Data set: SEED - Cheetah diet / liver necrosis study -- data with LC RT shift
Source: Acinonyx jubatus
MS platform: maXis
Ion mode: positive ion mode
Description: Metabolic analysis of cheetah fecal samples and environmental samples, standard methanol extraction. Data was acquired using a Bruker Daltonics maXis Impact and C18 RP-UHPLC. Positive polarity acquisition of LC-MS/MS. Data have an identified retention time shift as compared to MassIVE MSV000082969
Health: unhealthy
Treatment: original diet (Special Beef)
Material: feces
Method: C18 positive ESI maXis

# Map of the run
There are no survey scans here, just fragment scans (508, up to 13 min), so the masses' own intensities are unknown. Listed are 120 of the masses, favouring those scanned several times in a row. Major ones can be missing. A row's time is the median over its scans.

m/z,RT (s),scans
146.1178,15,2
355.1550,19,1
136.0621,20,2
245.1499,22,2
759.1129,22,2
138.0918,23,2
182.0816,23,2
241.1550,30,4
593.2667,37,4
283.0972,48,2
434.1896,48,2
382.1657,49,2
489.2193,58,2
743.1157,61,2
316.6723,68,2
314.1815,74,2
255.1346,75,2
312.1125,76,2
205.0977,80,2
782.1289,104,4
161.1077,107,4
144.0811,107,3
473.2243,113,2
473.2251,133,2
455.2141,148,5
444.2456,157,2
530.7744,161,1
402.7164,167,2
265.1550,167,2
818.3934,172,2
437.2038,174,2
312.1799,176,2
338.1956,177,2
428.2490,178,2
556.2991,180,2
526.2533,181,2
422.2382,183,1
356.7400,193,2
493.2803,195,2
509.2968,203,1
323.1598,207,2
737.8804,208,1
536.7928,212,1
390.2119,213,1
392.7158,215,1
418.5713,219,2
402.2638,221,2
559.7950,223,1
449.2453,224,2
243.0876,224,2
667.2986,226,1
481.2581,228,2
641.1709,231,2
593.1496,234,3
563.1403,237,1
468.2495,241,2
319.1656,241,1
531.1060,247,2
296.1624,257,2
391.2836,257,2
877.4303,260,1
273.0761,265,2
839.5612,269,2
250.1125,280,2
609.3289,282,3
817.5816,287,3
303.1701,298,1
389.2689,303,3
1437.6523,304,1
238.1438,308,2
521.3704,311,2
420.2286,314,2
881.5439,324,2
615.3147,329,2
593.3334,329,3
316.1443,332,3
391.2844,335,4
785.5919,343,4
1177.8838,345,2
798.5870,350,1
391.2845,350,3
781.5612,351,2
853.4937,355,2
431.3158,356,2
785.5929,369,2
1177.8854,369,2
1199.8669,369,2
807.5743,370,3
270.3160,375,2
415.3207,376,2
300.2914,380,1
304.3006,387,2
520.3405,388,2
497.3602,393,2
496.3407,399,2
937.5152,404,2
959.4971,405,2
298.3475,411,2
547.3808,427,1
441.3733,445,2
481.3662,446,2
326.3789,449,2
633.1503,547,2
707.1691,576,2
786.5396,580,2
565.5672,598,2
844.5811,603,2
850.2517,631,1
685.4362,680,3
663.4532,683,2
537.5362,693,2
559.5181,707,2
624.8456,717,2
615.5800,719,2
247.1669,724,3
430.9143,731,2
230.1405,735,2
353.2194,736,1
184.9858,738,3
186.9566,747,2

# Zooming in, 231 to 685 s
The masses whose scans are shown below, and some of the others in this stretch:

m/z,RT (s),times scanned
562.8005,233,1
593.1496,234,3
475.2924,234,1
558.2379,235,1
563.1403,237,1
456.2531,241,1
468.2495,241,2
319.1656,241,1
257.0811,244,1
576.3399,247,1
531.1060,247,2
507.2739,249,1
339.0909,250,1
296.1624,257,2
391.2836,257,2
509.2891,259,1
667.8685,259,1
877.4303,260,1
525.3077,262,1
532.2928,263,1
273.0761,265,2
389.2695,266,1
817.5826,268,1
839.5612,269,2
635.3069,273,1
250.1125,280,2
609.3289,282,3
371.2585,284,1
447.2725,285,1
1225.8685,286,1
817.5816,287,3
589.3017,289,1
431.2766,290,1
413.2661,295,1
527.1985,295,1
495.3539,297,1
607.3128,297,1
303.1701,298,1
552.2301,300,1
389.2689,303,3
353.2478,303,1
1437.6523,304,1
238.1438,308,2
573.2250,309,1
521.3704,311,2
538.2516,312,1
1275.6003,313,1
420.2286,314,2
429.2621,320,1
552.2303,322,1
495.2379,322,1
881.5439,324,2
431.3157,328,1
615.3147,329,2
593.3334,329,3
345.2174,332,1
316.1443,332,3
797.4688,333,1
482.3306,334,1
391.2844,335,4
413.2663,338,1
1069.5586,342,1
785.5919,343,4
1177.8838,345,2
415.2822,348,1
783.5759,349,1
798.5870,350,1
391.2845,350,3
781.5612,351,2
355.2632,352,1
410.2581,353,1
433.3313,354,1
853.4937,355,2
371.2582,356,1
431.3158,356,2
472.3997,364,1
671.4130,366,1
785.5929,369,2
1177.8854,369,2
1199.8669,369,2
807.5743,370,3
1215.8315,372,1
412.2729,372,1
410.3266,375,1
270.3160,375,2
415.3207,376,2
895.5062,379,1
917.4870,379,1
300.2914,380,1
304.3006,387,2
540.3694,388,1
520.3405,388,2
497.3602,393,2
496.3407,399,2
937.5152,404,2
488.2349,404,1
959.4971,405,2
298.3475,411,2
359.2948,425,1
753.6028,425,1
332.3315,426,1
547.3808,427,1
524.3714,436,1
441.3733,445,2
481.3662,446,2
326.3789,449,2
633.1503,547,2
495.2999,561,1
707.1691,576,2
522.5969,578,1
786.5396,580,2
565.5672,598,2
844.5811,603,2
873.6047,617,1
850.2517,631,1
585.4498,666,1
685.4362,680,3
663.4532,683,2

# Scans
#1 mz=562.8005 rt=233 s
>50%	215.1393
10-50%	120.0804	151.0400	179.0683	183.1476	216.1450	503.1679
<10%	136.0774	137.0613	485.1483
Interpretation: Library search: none. No formula scored well. Fragments with one fitting formula: 120.0804 C8H10N+.

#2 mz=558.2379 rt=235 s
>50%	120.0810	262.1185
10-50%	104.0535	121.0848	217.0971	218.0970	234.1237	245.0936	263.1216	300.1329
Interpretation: [M+H]+ of C27H35N5O6S; probably CSCCC(NC(=O)C(CC(N)=O)NC(=O)C(N)Cc1ccccc1)C(=O)NC(Cc1ccccc1)C(=O)O or a near isomer. Estimated probability 0.73. Likely class: Polypeptides.
Fragment ions:
- m/z 104.0535 C4H10NS+
- m/z 120.0810 C8H10N+
- m/z 217.0971 C12H13N2O2+
- m/z 234.1237 C12H16N3O2+
- m/z 245.0936 C13H13N2O3+
- m/z 262.1185 C13H16N3O3+
- m/z 300.1329 C8H22N5O5S+

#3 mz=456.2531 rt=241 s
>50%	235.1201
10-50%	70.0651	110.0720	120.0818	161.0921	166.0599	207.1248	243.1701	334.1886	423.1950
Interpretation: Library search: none. No formula scored well. Fragments with one fitting formula: 161.0921 C6H13N2O3+, 120.0818 C8H10N+, 70.0651 C4H8N+. Often a marker: 120.0818 (phenylalanine immonium), 70.0651 (proline immonium); isomers are possible.

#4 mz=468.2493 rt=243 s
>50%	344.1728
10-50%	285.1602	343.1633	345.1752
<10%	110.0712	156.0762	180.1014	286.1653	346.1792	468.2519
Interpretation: Tentative composition C26H34N3O5+. Possibly formed in the source. Estimated probability 0.88.
Fragment ions:
- m/z 110.0712 C5H8N3+
- m/z 156.0762 C6H10N3O2+
- m/z 180.1014 C10H14NO2+
- m/z 285.1602 C17H21N2O2+
- m/z 344.1728 C19H24N2O4+•
- m/z 468.2519 C26H34N3O5+ precursor

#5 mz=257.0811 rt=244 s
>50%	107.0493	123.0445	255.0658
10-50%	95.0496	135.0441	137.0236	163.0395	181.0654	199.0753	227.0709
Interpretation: [M+H]+ of C15H12O4, probably Dihydrodaidzein, O=C1c2ccc(O)cc2OCC1c1ccc(O)cc1. Estimated probability 0.78. Likely class: Isoflavonoids.
Fragment ions:
- m/z 95.0496 C6H7O+ (*c1ccc(O)cc1)
- m/z 107.0493 C7H7O+
- m/z 123.0445 C7H7O2+
- m/z 135.0441 C8H7O2+
- m/z 137.0236 C7H5O3+
- m/z 163.0395 C9H7O3+ (*C1COc2cc(O)ccc2C1=O)
- m/z 181.0654 C13H9O+ loss of C2H4O3
- m/z 199.0753 C13H11O2+ loss of C2H2O2
- m/z 227.0709 C14H11O3+ loss of CH2O
Candidates for C15H12O4 [M+H]+, with the chance of each:
- 78% Dihydrodaidzein, O=C1c2ccc(O)cc2OCC1c1ccc(O)cc1
- 4% isoliquiritigenin, O=C(C=Cc1ccc(O)cc1)c1ccc(O)cc1O
- 3% 5-hydroxy-3-(4-hydroxyphenyl)-2,3-dihydrochromen-4-one, O=C1c2c(O)cccc2OCC1c1ccc(O)cc1
- 15% none of these

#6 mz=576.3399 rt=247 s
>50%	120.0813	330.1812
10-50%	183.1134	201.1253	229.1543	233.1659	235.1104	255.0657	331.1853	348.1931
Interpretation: Likely formula C29H45N5O7 ([M+H]+, ion C29H46N5O7+). A better scan would help confirm this. Estimated probability 0.73.
Fragment ions:
- m/z 120.0813 C8H10N+
- m/z 183.1134 C9H15N2O2+
- m/z 229.1543 C11H21N2O3+
- m/z 233.1659 C14H21N2O+
- m/z 235.1104 C15H13N3+•
- m/z 255.0657 C15H11O4+
- m/z 330.1812 C18H24N3O3+
- m/z 348.1931 C18H26N3O4+

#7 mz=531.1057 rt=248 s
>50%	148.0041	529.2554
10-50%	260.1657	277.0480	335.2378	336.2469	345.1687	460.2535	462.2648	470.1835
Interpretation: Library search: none. No formula scored well.

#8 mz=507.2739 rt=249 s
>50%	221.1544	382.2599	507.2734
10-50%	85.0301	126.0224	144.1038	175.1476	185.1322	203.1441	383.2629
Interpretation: Tentative composition C23H43N2O8S+. Estimated probability 0.51.
Fragment ions:
- m/z 126.0224 C2H8NO3S+
- m/z 175.1476 C13H19+
- m/z 185.1322 C14H17+
- m/z 203.1441 C14H19O+
- m/z 221.1544 C14H21O2+
- m/z 382.2599 C21H36NO5+
- m/z 507.2734 C23H43N2O8S+ precursor

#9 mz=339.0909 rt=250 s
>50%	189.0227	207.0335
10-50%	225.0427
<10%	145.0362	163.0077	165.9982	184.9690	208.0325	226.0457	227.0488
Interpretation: Likely siloxane background ion. Estimated probability 0.95.

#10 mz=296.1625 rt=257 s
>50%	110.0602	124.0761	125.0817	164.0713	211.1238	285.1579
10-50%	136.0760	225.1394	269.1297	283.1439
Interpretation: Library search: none. No formula scored well. Fragments with one fitting formula: 136.0760 C8H10NO+, 125.0817 C5H9N4+, 124.0761 C7H10NO+, 110.0602 C6H8NO+. Often a marker: 136.0760 (tyrosine immonium); isomers are possible.

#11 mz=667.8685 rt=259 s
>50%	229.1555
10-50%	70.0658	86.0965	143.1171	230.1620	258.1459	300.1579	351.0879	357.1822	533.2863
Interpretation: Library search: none. No formula scored well. Fragments with one fitting formula: 86.0965 C5H12N+, 70.0658 C4H8N+. Often a marker: 86.0965 (leucine or isoleucine immonium), 70.0658 (proline immonium); isomers are possible.

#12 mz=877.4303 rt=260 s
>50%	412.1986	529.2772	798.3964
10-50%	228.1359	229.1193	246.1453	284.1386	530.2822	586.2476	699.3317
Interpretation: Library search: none. No formula scored well.

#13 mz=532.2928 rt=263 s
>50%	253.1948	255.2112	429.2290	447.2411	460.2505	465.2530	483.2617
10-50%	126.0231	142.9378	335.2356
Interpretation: Likely formula C26H45NO8S ([M+H]+, ion C26H46NO8S+). A better scan would help confirm this. Estimated probability 0.73.
Fragment ions:
- m/z 126.0231 C2H8NO3S+
- m/z 253.1948 C19H25+
- m/z 255.2112 C19H27+
- m/z 447.2411 C22H39O7S+ loss of C4H7NO
- m/z 465.2530 C22H41O8S+ loss of C4H5N
Candidates for C26H45NO8S [M+H]+, with the chance of each:
- 32% CC(CC(O)C(=O)NCCS(=O)(=O)O)C1CCC2C3C(O)CC4CC(O)CCC4(C)C3CC(O)C12C
- 5% CC(CC(O)C(=O)NCCS(=O)(=O)O)C1CC(O)C2C3C(O)CC4CC(O)CCC4(C)C3CCC12C
- 63% none of these

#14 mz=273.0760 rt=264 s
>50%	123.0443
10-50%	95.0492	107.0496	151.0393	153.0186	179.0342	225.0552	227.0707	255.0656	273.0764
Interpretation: [M+H]+ of C15H12O5; best candidate, uncertain: BIDD:ER0071, O=C1c2c(O)cc(O)cc2OCC1c1ccc(O)cc1. Estimated probability 0.52. Likely class: Isoflavonoids.
Fragment ions:
- m/z 95.0492 C6H7O+
- m/z 107.0496 C7H7O+
- m/z 123.0443 C7H7O2+
- m/z 151.0393 C8H7O3+
- m/z 153.0186 C7H5O4+
- m/z 179.0342 C9H7O4+ loss of C6H6O
- m/z 225.0552 C14H9O3+ loss of CH4O2
- m/z 227.0707 C14H11O3+ loss of CH2O2
- m/z 255.0656 C15H11O4+ loss of H2O
- m/z 273.0764 C15H13O5+ precursor
Candidates for C15H12O5 [M+H]+, with the chance of each:
- 52% BIDD:ER0071, O=C1c2c(O)cc(O)cc2OCC1c1ccc(O)cc1
- 18% 6-Hydroxydihydrodaidzein, O=C1c2cc(O)c(O)cc2OCC1c1ccc(O)cc1
- 5% 8-Hydroxydihydrodaidzein, O=C1c2ccc(O)c(O)c2OCC1c1ccc(O)cc1
- 4% 7,8-dihydroxy-3-(4-hydroxyphenyl)-3,4-dihydrochromen-2-one, O=C1Oc2c(ccc(O)c2O)CC1c1ccc(O)cc1
- 21% none of these

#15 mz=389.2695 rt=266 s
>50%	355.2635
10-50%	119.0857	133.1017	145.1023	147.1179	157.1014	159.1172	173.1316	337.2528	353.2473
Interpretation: Composition C24H37O4+; not identified further. Estimated probability 1.00.
Fragment ions:
- m/z 119.0857 C9H11+
- m/z 133.1017 C10H13+
- m/z 145.1023 C11H13+
- m/z 147.1179 C11H15+
- m/z 157.1014 C12H13+
- m/z 159.1172 C12H15+
- m/z 353.2473 C24H33O2+ loss of 2 H2O

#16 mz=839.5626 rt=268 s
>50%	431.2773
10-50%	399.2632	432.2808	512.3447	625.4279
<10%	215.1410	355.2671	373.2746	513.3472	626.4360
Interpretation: Tentative composition C48H80NaO10+. Estimated probability 0.71.
Fragment ions:
- m/z 215.1410 C13H20NaO+
- m/z 373.2746 C24H37O3+
- m/z 431.2773 C24H40NaO5+
- m/z 625.4279 C33H62NaO9+

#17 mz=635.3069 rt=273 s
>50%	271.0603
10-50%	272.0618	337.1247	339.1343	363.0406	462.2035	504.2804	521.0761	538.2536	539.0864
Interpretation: Likely formula C34H42N4O8 ([M+H]+, ion C34H43N4O8+). A better scan would help confirm this. Estimated probability 0.89.
Fragment ions:
- m/z 271.0603 C15H11O5+
- m/z 337.1247 C24H17O2+
- m/z 339.1343 C19H19N2O4+
- m/z 462.2035 C26H28N3O5+
- m/z 538.2536 C29H36N3O7+ loss of C5H7NO
Candidates for C34H42N4O8 [M+H]+, with the chance of each:
- 17% CCC1=C(C)C(Cc2[nH]c(C3c4[nH]c(CC5NC(=O)C(C)=C5CCO)c(C)c4C(=O)C3C(=O)OC)c(CCC(=O)O)c2C)NC1=O (in silico)
- 83% none of these

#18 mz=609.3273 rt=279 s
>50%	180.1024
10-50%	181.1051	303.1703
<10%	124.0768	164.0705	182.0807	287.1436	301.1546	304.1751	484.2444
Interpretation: Likely formula C33H44N4O7 ([M+H]+, ion C33H45N4O7+). Estimated probability 0.86.
Fragment ions:
- m/z 124.0768 C7H10NO+
- m/z 164.0705 C9H10NO2+
- m/z 180.1024 C10H14NO2+
- m/z 182.0807 C9H12NO3+
- m/z 287.1436 C21H19O+
- m/z 301.1546 C17H21N2O3+
- m/z 303.1703 C17H23N2O3+
- m/z 484.2444 C26H34N3O6+

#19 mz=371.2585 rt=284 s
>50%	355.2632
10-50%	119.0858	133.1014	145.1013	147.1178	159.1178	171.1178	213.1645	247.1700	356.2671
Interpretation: Composition C24H35O3+; not identified further. Estimated probability 1.00.
Fragment ions:
- m/z 119.0858 C9H11+
- m/z 133.1014 C10H13+
- m/z 145.1013 C11H13+
- m/z 147.1178 C11H15+
- m/z 159.1178 C12H15+
- m/z 171.1178 C13H15+
- m/z 213.1645 C16H21+
- m/z 247.1700 C16H23O2+

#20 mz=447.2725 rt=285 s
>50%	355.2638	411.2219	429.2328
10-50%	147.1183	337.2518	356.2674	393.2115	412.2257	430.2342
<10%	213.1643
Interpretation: Tentative composition C24H40NaO6+. This ion alone may not settle the call.

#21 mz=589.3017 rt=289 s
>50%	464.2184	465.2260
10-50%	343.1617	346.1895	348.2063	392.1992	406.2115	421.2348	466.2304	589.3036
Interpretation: Likely formula C33H40N4O6 ([M+H]+, ion C33H41N4O6+). Estimated probability 0.85.
Fragment ions:
- m/z 343.1617 C14H23N4O6+
- m/z 346.1895 C19H26N2O4+•
- m/z 348.2063 C22H26N3O+
- m/z 421.2348 C22H33N2O6+
- m/z 464.2184 C26H30N3O5+
- m/z 589.3036 C33H41N4O6+ precursor
Candidates for C33H40N4O6 [M+H]+, with the chance of each:
- 13% CC=C1C(=CC2=NC(=Cc3[nH]c(CC4NC(=O)C(CC)=C4C)c(C)c3CCC(=O)O)C(CCC(=O)O)=C2C)NC(=O)C1C (in silico)
- 87% none of these

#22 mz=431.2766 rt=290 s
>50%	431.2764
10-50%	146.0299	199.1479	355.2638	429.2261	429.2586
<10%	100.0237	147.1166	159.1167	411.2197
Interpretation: Composition C24H40NaO5+; not identified further.

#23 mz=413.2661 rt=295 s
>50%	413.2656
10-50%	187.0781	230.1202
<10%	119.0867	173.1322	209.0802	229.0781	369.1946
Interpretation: Tentative composition C24H38NaO4+. A better scan would help confirm this.

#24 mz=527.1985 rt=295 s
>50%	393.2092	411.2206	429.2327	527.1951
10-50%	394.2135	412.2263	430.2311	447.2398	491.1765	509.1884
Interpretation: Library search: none. Candidate ion formulas, none certain: C25H36ClN2O6S+ 0.10. Precursor loses H2O to 509.1884, 2 H2O to 491.1765.

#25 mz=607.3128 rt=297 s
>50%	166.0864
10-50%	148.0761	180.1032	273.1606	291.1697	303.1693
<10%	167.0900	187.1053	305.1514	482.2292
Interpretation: Likely formula C33H42N4O7 ([M+H]+, ion C33H43N4O7+). Estimated probability 0.72. Likely class: Tetrapyrroles and derivatives.
Fragment ions:
- m/z 148.0761 C9H10NO+
- m/z 166.0864 C9H12NO2+
- m/z 180.1032 C10H14NO2+
- m/z 273.1606 C16H21N2O2+
- m/z 291.1697 C16H23N2O3+
- m/z 305.1514 C16H21N2O4+
- m/z 482.2292 C26H32N3O6+

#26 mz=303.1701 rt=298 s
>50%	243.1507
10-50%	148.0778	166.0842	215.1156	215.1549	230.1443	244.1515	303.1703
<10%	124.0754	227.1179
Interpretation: Likely formula C17H22N2O3 ([M+H]+, ion C17H23N2O3+). A better scan would help confirm this. Estimated probability 0.88.
Fragment ions:
- m/z 124.0754 C7H10NO+
- m/z 215.1549 C14H19N2+ loss of C3H4O3
- m/z 227.1179 C14H15N2O+ loss of C3H8O2
- m/z 243.1507 C15H19N2O+ loss of C2H4O2
- m/z 303.1703 C17H23N2O3+ precursor

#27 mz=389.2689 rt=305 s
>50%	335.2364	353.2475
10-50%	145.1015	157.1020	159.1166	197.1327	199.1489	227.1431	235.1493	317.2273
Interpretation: [M+H-H2O]+ of C24H38O5, probably 7-Ketodeoxycholic acid, CC(CCC(=O)O)C1CCC2C3C(=O)CC4CC(O)CCC4(C)C3CC(O)C12C. Estimated probability 0.74.
Fragment ions:
- m/z 145.1015 C11H13+
- m/z 157.1020 C12H13+
- m/z 159.1166 C12H15+
- m/z 197.1327 C15H17+
- m/z 199.1489 C15H19+
- m/z 227.1431 C16H19O+
- m/z 317.2273 C24H29+
- m/z 335.2364 C24H31O+ loss of 3 H2O
- m/z 353.2475 C24H33O2+ loss of 2 H2O
Candidates, with the chance of each:
- 74% 7-Ketodeoxycholic acid, CC(CCC(=O)O)C1CCC2C3C(=O)CC4CC(O)CCC4(C)C3CC(O)C12C as [M+H-H2O]+
- 4% 9(11),(5beta)-Cholenic acid-3alpha-ol-12-one, CC(CCC(=O)O)C1CCC2C3CCC4CC(O)CCC4(C)C3=CC(=O)C12C as [M+H]+
- 22% none of these

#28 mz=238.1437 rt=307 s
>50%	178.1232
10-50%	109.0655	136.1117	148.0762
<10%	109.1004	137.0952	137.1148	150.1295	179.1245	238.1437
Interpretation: Likely formula C13H19NO3 ([M+H]+, ion C13H20NO3+). Estimated probability 0.85.
Fragment ions:
- m/z 109.0655 C7H9O+
- m/z 109.1004 C8H13+
- m/z 136.1117 C9H14N+
- m/z 148.0762 C9H10NO+ loss of C4H10O2
- m/z 178.1232 C11H16NO+ loss of C2H4O2
- m/z 238.1437 C13H20NO3+ precursor

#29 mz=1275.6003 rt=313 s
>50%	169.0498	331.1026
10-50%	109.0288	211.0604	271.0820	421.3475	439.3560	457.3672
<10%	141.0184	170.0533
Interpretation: [M+H]+ of C61H94O28; probably Soyasaponin Af, CC(=O)OCC1OC(OC2C(O)COC(OC3C(O)C(C)(C)CC4C5=CCC6C7(C)CCC(OC8OC(C(=O)O)C(O)C(O)C8OC8OC(CO)C(O)C(O)C8O)C(C)(CO)C7CCC6(C)C5(C)CCC43C)C2O)C(OC(C)=O)C(OC(C)=O)C1OC(C)=O or a near isomer. Estimated probability 0.78.
Fragment ions:
- m/z 109.0288 C6H5O2+
- m/z 141.0184 C6H5O4+
- m/z 169.0498 C8H9O4+
- m/z 211.0604 C10H11O5+
- m/z 271.0820 C12H15O7+
- m/z 331.1026 C14H19O9+
- m/z 421.3475 C30H45O+
- m/z 439.3560 C30H47O2+
- m/z 457.3672 C30H49O3+

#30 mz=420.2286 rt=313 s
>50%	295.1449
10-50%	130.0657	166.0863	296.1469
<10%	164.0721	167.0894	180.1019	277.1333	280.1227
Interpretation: Tentative composition C25H30N3O3+. Estimated probability 0.61.
Fragment ions:
- m/z 130.0657 C9H8N+
- m/z 166.0863 C9H12NO2+
- m/z 180.1019 C10H14NO2+
- m/z 295.1449 C18H19N2O2+

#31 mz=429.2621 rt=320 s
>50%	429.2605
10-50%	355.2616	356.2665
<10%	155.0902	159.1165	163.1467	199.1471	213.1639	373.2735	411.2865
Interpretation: Composition C24H38NaO5+; not identified further. A better scan would help confirm this. Estimated probability 0.96.
Fragment ions:
- m/z 159.1165 C12H15+
- m/z 213.1639 C16H21+
- m/z 355.2616 C22H36NaO2+ loss of C2H2O3
- m/z 429.2605 C24H38NaO5+ precursor

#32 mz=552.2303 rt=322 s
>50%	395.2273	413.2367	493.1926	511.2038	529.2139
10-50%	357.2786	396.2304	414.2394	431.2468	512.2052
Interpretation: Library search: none. No formula scored well.

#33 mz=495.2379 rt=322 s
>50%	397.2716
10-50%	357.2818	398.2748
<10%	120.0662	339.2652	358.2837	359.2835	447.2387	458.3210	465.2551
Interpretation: Likely formula C24H40O7S ([M+Na]+, ion C24H40NaO7S+). Estimated probability 0.90.
Fragment ions:
- m/z 339.2652 C22H36NaO+
- m/z 397.2716 C24H38NaO3+ loss of H2O4S
Candidates for C24H40O7S [M+Na]+, with the chance of each:
- 10% CC(CCC(=O)O)C1CCC2C3CCC4CC(OS(=O)(=O)O)CCC4(C)C3CC(O)C12C
- 5% deoxycholic acid 12-sulfate, CC(CCC(=O)O)C1CCC2C3CCC4CC(O)CCC4(C)C3CC(OS(=O)(=O)O)C12C
- 4% Ursodeoxycholic acid 3-sulfate, CC(CCC(=O)O)C1CCC2C3C(O)CC4CC(OS(=O)(=O)O)CCC4(C)C3CCC12C
- 81% none of these

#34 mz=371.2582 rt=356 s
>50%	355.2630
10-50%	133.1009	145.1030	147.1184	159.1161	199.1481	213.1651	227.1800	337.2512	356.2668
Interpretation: Composition C24H35O3+; not identified further. A better scan would help confirm this.

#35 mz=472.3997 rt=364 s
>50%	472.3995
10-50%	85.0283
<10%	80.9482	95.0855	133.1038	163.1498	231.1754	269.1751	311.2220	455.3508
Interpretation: Tentative composition C27H54NO5+.

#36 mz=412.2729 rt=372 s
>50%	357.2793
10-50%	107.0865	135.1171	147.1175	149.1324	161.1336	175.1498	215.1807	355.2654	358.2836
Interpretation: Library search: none. No formula scored well. Fragments with one fitting formula: 161.1336 C12H17+, 149.1324 C11H17+, 147.1175 C11H15+, 135.1171 C10H15+, 107.0865 C8H11+.

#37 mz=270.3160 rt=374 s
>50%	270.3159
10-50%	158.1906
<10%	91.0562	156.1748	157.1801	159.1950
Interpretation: [M]+ of C18H40N, probably Dimethyldioctylammonium, CCCCCCCC[N+](C)(C)CCCCCCCC. Estimated probability 0.83. Likely class: Organonitrogen compounds.
Fragment ions:
- m/z 156.1748 C10H22N+
- m/z 158.1906 C10H24N+
- m/z 270.3159 C18H40N+ precursor
Candidates for C18H40N [M]+, with the chance of each:
- 83% Dimethyldioctylammonium, CCCCCCCC[N+](C)(C)CCCCCCCC
- 17% none of these

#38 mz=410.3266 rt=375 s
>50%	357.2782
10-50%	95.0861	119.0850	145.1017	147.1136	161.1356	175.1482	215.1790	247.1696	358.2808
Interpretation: Likely formula C24H40O4 ([M+NH4]+, ion C24H44NO4+). Estimated probability 0.70.
Fragment ions:
- m/z 95.0861 C7H11+
- m/z 119.0850 C9H11+
- m/z 145.1017 C11H13+
- m/z 175.1482 C13H19+
- m/z 215.1790 C16H23+
- m/z 357.2782 C24H37O2+ loss of 2 H2O + NH3
Candidates for C24H40O4 [M+NH4]+, with the chance of each:
- 11% Deoxycholic acid, CC(CCC(=O)O)C1CCC2C3CCC4CC(O)CCC4(C)C3CC(O)C12C
- 6% Hyodeoxycholic acid, CC(CCC(=O)O)C1CCC2C3CC(O)C4CC(O)CCC4(C)C3CCC12C
- 4% Isodeoxycholic acid, CC(CCC(=O)O)C1CCC2C3C(O)CC4CCCCC4(C)C3CC(O)C12C
- 3% Avideoxycholic acid, CC(CCC(=O)O)C1C(O)CC2C3CCC4CC(O)CCC4(C)C3CCC21C
- 76% none of these

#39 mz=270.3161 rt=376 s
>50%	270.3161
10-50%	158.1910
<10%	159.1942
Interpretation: Tentative composition C18H40N+. Estimated probability 0.65.
Fragment ions:
- m/z 158.1910 C10H24N+
- m/z 270.3161 C18H40N+ precursor

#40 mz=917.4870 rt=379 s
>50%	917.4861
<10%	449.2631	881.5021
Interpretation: Tentative composition C47H74NaO16+. A better scan would help confirm this.

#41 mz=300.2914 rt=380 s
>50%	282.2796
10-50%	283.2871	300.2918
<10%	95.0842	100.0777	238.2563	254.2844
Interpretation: Likely formula C18H37NO2 ([M+H]+, ion C18H38NO2+). A better scan would help confirm this. Estimated probability 0.70.
Fragment ions:
- m/z 254.2844 C17H36N+ loss of CH2O2
- m/z 282.2796 C18H36NO+ loss of H2O
- m/z 300.2918 C18H38NO2+ precursor

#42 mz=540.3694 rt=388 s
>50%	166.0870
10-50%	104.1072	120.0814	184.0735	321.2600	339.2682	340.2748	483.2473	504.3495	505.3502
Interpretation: [M+H]+ of C33H49NO5, probably Phe-DCA, CC(CCC(=O)NC(Cc1ccccc1)C(=O)O)C1CCC2C3CCC4CC(O)CCC4(C)C3CC(O)C12C. Estimated probability 0.71.
Fragment ions:
- m/z 104.1072 C5H14NO+
- m/z 120.0814 C8H10N+ phenylalanine immonium
- m/z 166.0870 C9H12NO2+ (*NC(Cc1ccccc1)C(=O)O)
- m/z 321.2600 C24H33+
- m/z 339.2682 C24H35O+
- m/z 504.3495 C33H46NO3+ loss of 2 H2O
Candidates for C33H49NO5 [M+H]+, with the chance of each:
- 71% Phe-DCA, CC(CCC(=O)NC(Cc1ccccc1)C(=O)O)C1CCC2C3CCC4CC(O)CCC4(C)C3CC(O)C12C
- 4% Phenylalanine conjugated chenodeoxycholic acid, CC(CCC(=O)NC(Cc1ccccc1)C(=O)O)C1CCC2C3C(O)CC4CC(O)CCC4(C)C3CCC12C
- 25% none of these

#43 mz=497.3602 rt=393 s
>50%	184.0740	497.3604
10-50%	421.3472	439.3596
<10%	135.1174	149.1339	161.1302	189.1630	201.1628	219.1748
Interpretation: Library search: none. Candidate ion formulas, none certain: C30H50NaO4+ 0.25. Fragments with one fitting formula: 135.1174 C10H15+.

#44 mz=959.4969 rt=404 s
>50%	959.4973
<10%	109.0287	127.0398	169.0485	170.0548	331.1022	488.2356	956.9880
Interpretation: Likely formula C49H76O17 ([M+Na]+, ion C49H76NaO17+). This ion alone may not settle the call. Estimated probability 0.92.
Fragment ions:
- m/z 109.0287 C6H5O2+
- m/z 127.0398 C6H7O3+
- m/z 959.4973 C49H76NaO17+ precursor

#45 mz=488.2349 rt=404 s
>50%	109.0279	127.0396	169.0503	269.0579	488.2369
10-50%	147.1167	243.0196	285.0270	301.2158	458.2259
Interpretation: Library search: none. No formula scored well. Precursor loses CH2O to 458.2259. Fragments with one fitting formula: 147.1167 C11H15+, 127.0396 C6H7O3+.

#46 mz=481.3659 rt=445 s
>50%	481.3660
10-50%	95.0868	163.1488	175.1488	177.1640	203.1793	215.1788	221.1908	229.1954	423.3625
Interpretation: Likely formula C30H50O3 ([M+Na]+, ion C30H50NaO3+). Estimated probability 0.86.
Fragment ions:
- m/z 163.1488 C12H19+
- m/z 175.1488 C13H19+
- m/z 177.1640 C13H21+
- m/z 203.1793 C15H23+
- m/z 221.1908 C15H25O+
- m/z 229.1954 C17H25+
- m/z 481.3660 C30H50NaO3+ precursor

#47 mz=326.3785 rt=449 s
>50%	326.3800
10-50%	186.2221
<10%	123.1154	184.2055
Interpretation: [M]+ of C22H48N; probably Didecyl-dimethylammonium, CCCCCCCCCC[N+](C)(C)CCCCCCCCCC or a near isomer. Estimated probability 0.86.
Fragment ions:
- m/z 184.2055 C12H26N+
- m/z 186.2221 C12H28N+
- m/z 326.3800 C22H48N+ precursor

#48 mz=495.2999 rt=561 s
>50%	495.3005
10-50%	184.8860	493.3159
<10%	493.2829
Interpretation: Tentative composition C33H39N2O2+. A better scan would help confirm this.

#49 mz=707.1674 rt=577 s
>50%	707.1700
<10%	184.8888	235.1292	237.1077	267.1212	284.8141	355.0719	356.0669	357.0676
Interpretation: Likely siloxane background ion. A better scan would help confirm this. Estimated probability 0.93.

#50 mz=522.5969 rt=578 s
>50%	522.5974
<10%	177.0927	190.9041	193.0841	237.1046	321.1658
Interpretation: Tentative composition C36H76N+.

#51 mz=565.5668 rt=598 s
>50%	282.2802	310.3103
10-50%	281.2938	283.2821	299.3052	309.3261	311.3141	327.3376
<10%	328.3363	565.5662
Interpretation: [M+H]+ of C36H72N2O2; probably N-[2-(hexadecanoylamino)ethyl]octadecanamide, CCCCCCCCCCCCCCCCCC(=O)NCCNC(=O)CCCCCCCCCCCCCCC or a near isomer. Estimated probability 0.73.
Fragment ions:
- m/z 282.2802 C18H36NO+
- m/z 299.3052 C18H39N2O+
- m/z 309.3261 C20H41N2+
- m/z 310.3103 C20H40NO+
- m/z 327.3376 C20H43N2O+
- m/z 565.5662 C36H73N2O2+ precursor

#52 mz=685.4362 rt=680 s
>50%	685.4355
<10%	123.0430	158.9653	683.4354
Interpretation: Composition C42H63NaO4P+; not identified further. This ion alone may not settle the call.

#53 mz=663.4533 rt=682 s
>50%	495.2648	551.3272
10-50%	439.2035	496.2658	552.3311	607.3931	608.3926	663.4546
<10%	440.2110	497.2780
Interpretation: Neutral formula C42H63O4P ([M+H]+); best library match Tris(2,4-di-tert-butylphenyl)phosphate, SMILES CC(C)(C)c1ccc(OP(=O)(Oc2ccc(C(C)(C)C)cc2C(C)(C)C)Oc2ccc(C(C)(C)C)cc2C(C)(C)C)c(C(C)(C)C)c1.
Fragment ions:
- m/z 439.2035 C26H32O4P+
- m/z 495.2648 C30H40O4P+
- m/z 551.3272 C34H48O4P+
- m/z 607.3931 C38H56O4P+ loss of C4H8
- m/z 663.4546 C42H64O4P+ precursor

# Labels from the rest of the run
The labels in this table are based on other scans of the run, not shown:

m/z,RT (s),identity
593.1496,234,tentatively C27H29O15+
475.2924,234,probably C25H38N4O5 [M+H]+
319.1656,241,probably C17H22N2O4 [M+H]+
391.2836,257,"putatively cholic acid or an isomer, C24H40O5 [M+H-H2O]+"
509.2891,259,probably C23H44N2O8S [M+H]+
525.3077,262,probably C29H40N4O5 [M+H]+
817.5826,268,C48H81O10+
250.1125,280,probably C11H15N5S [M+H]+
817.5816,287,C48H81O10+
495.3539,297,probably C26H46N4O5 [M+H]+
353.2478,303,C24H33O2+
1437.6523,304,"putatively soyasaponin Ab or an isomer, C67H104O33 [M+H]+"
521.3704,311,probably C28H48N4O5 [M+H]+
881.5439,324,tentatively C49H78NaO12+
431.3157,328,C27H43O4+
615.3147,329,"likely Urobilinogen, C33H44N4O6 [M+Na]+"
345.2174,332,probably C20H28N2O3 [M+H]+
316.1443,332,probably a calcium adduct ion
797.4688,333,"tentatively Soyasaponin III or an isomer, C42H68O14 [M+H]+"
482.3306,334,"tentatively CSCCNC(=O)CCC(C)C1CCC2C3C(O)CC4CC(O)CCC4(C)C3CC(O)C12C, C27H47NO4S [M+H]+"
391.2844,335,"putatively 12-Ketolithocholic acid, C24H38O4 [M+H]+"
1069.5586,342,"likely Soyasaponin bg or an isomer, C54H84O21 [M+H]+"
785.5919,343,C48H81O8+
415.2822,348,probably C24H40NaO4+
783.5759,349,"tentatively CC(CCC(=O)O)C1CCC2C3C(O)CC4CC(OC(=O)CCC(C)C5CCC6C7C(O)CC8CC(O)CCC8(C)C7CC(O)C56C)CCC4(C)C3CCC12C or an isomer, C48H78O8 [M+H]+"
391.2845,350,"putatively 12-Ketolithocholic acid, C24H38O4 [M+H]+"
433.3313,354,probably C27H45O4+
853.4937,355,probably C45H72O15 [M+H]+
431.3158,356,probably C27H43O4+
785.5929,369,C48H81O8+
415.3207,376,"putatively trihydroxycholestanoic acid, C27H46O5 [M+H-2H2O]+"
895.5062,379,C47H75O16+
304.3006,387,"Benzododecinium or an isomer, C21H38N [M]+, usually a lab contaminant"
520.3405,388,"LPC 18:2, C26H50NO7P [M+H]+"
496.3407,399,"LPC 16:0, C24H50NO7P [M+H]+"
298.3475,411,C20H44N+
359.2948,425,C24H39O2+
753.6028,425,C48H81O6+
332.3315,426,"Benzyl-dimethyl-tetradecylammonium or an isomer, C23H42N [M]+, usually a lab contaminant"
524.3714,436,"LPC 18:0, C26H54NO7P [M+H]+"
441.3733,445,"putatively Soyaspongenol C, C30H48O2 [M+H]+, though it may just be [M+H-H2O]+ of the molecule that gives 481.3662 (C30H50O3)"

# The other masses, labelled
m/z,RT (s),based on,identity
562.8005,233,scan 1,not assigned
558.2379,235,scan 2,"likely CSCCC(NC(=O)C(CC(N)=O)NC(=O)C(N)Cc1ccccc1)C(=O)NC(Cc1ccccc1)C(=O)O or an isomer, C27H35N5O6S [M+H]+"
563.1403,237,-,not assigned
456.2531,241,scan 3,not assigned
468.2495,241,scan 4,tentatively C26H34N3O5+
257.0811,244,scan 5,"likely Dihydrodaidzein, C15H12O4 [M+H]+"
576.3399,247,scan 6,probably C29H45N5O7 [M+H]+
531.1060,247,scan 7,not assigned
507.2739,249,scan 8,tentatively C23H43N2O8S+
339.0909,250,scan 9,probably a siloxane background ion
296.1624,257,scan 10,not assigned
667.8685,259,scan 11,not assigned
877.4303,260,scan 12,not assigned
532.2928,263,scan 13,probably C26H45NO8S [M+H]+
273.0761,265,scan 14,"tentatively BIDD:ER0071, C15H12O5 [M+H]+"
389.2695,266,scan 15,C24H37O4+
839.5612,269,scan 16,tentatively C48H80NaO10+
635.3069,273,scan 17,probably C34H42N4O8 [M+H]+
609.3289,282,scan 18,probably C33H44N4O7 [M+H]+
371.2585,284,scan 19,C24H35O3+
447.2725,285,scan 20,tentatively C24H40NaO6+
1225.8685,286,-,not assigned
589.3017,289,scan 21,probably C33H40N4O6 [M+H]+
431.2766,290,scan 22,probably C24H40NaO5+
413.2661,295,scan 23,tentatively C24H38NaO4+
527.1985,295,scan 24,not assigned
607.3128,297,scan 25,probably C33H42N4O7 [M+H]+
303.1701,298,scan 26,probably C17H22N2O3 [M+H]+
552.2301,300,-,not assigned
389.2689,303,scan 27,"likely 7-Ketodeoxycholic acid, C24H38O5 [M+H-H2O]+"
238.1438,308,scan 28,probably C13H19NO3 [M+H]+
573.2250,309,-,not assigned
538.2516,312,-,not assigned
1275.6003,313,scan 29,"likely Soyasaponin Af or an isomer, C61H94O28 [M+H]+"
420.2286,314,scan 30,tentatively C25H30N3O3+
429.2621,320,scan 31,probably C24H38NaO5+
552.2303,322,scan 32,not assigned
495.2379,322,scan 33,probably C24H40O7S [M+Na]+
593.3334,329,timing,probably [M+H]+ of the molecule that gives 615.3147 (likely Urobilinogen)
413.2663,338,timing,probably [M+Na]+ of the molecule that gives 391.2844 (putatively 12-Ketolithocholic acid)
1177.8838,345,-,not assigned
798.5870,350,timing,probably [2M+NH4]+ of the molecule that gives 391.2845 (putatively 12-Ketolithocholic acid)
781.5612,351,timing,probably [2M+H]+ of the molecule that gives 391.2845 (putatively 12-Ketolithocholic acid)
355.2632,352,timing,probably [M+H-2H2O]+ of the molecule that gives 391.2845 (putatively 12-Ketolithocholic acid)
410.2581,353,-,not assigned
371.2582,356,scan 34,probably C24H35O3+
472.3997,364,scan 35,tentatively C27H54NO5+
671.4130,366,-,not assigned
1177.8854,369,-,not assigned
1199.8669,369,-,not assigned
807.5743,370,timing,probably [2M+Na]+ of the molecule that gives 410.3266 (C24H40O4)
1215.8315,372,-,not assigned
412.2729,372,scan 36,not assigned
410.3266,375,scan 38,probably C24H40O4 [M+NH4]+
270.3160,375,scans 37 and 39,"likely Dimethyldioctylammonium, C18H40N [M]+, usually a lab contaminant"
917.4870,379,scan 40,tentatively C47H74NaO16+
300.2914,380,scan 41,probably C18H37NO2 [M+H]+
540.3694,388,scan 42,"likely Phe-DCA, C33H49NO5 [M+H]+"
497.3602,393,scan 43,not assigned
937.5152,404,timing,probably [M+H]+ of the molecule that gives 959.4971 (C49H76O17)
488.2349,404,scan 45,not assigned
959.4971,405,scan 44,probably C49H76O17 [M+Na]+
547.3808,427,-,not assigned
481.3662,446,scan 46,probably C30H50O3 [M+Na]+
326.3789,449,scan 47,"likely Didecyl-dimethylammonium or an isomer, C22H48N [M]+, usually a lab contaminant"
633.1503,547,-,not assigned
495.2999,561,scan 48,tentatively C33H39N2O2+
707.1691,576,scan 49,probably a siloxane background ion
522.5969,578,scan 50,tentatively C36H76N+
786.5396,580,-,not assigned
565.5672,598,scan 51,"likely N-[2-(hexadecanoylamino)ethyl]octadecanamide or an isomer, C36H72N2O2 [M+H]+, usually a lab contaminant"
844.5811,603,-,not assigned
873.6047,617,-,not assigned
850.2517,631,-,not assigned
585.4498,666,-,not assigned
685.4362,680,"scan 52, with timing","probably [M+Na]+ of the molecule that gives 663.4532 (putatively Tris(2,4-di-tert-butylphenyl)phosphate), usually a lab contaminant"
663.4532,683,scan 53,"putatively Tris(2,4-di-tert-butylphenyl)phosphate, C42H63O4P [M+H]+, usually a lab contaminant"

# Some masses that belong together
- At 329 s, 2 masses probably come from one molecule, likely Urobilinogen (C33H44N4O6): 615.3147 [M+Na]+ and 593.3334 [M+H]+.
- At 335 s, 2 masses probably come from one molecule, putatively 12-Ketolithocholic acid (C24H38O4): 391.2844 [M+H]+ and 413.2663 [M+Na]+.
- At 350 s, 4 masses probably come from one molecule, putatively 12-Ketolithocholic acid (C24H38O4): 391.2845 [M+H]+, 355.2632 [M+H-2H2O]+, 781.5612 [2M+H]+ and 798.5870 [2M+NH4]+.
- At 375 s, 2 masses probably come from one molecule, C24H40O4: 410.3266 [M+NH4]+ and 807.5743 [2M+Na]+.
- At 405 s, 2 masses probably come from one molecule, C49H76O17: 959.4971 [M+Na]+ and 937.5152 [M+H]+.
- At 683 s, 2 masses probably come from one molecule, putatively Tris(2,4-di-tert-butylphenyl)phosphate (C42H63O4P), usually a lab contaminant: 663.4532 [M+H]+ and 685.4362 [M+Na]+.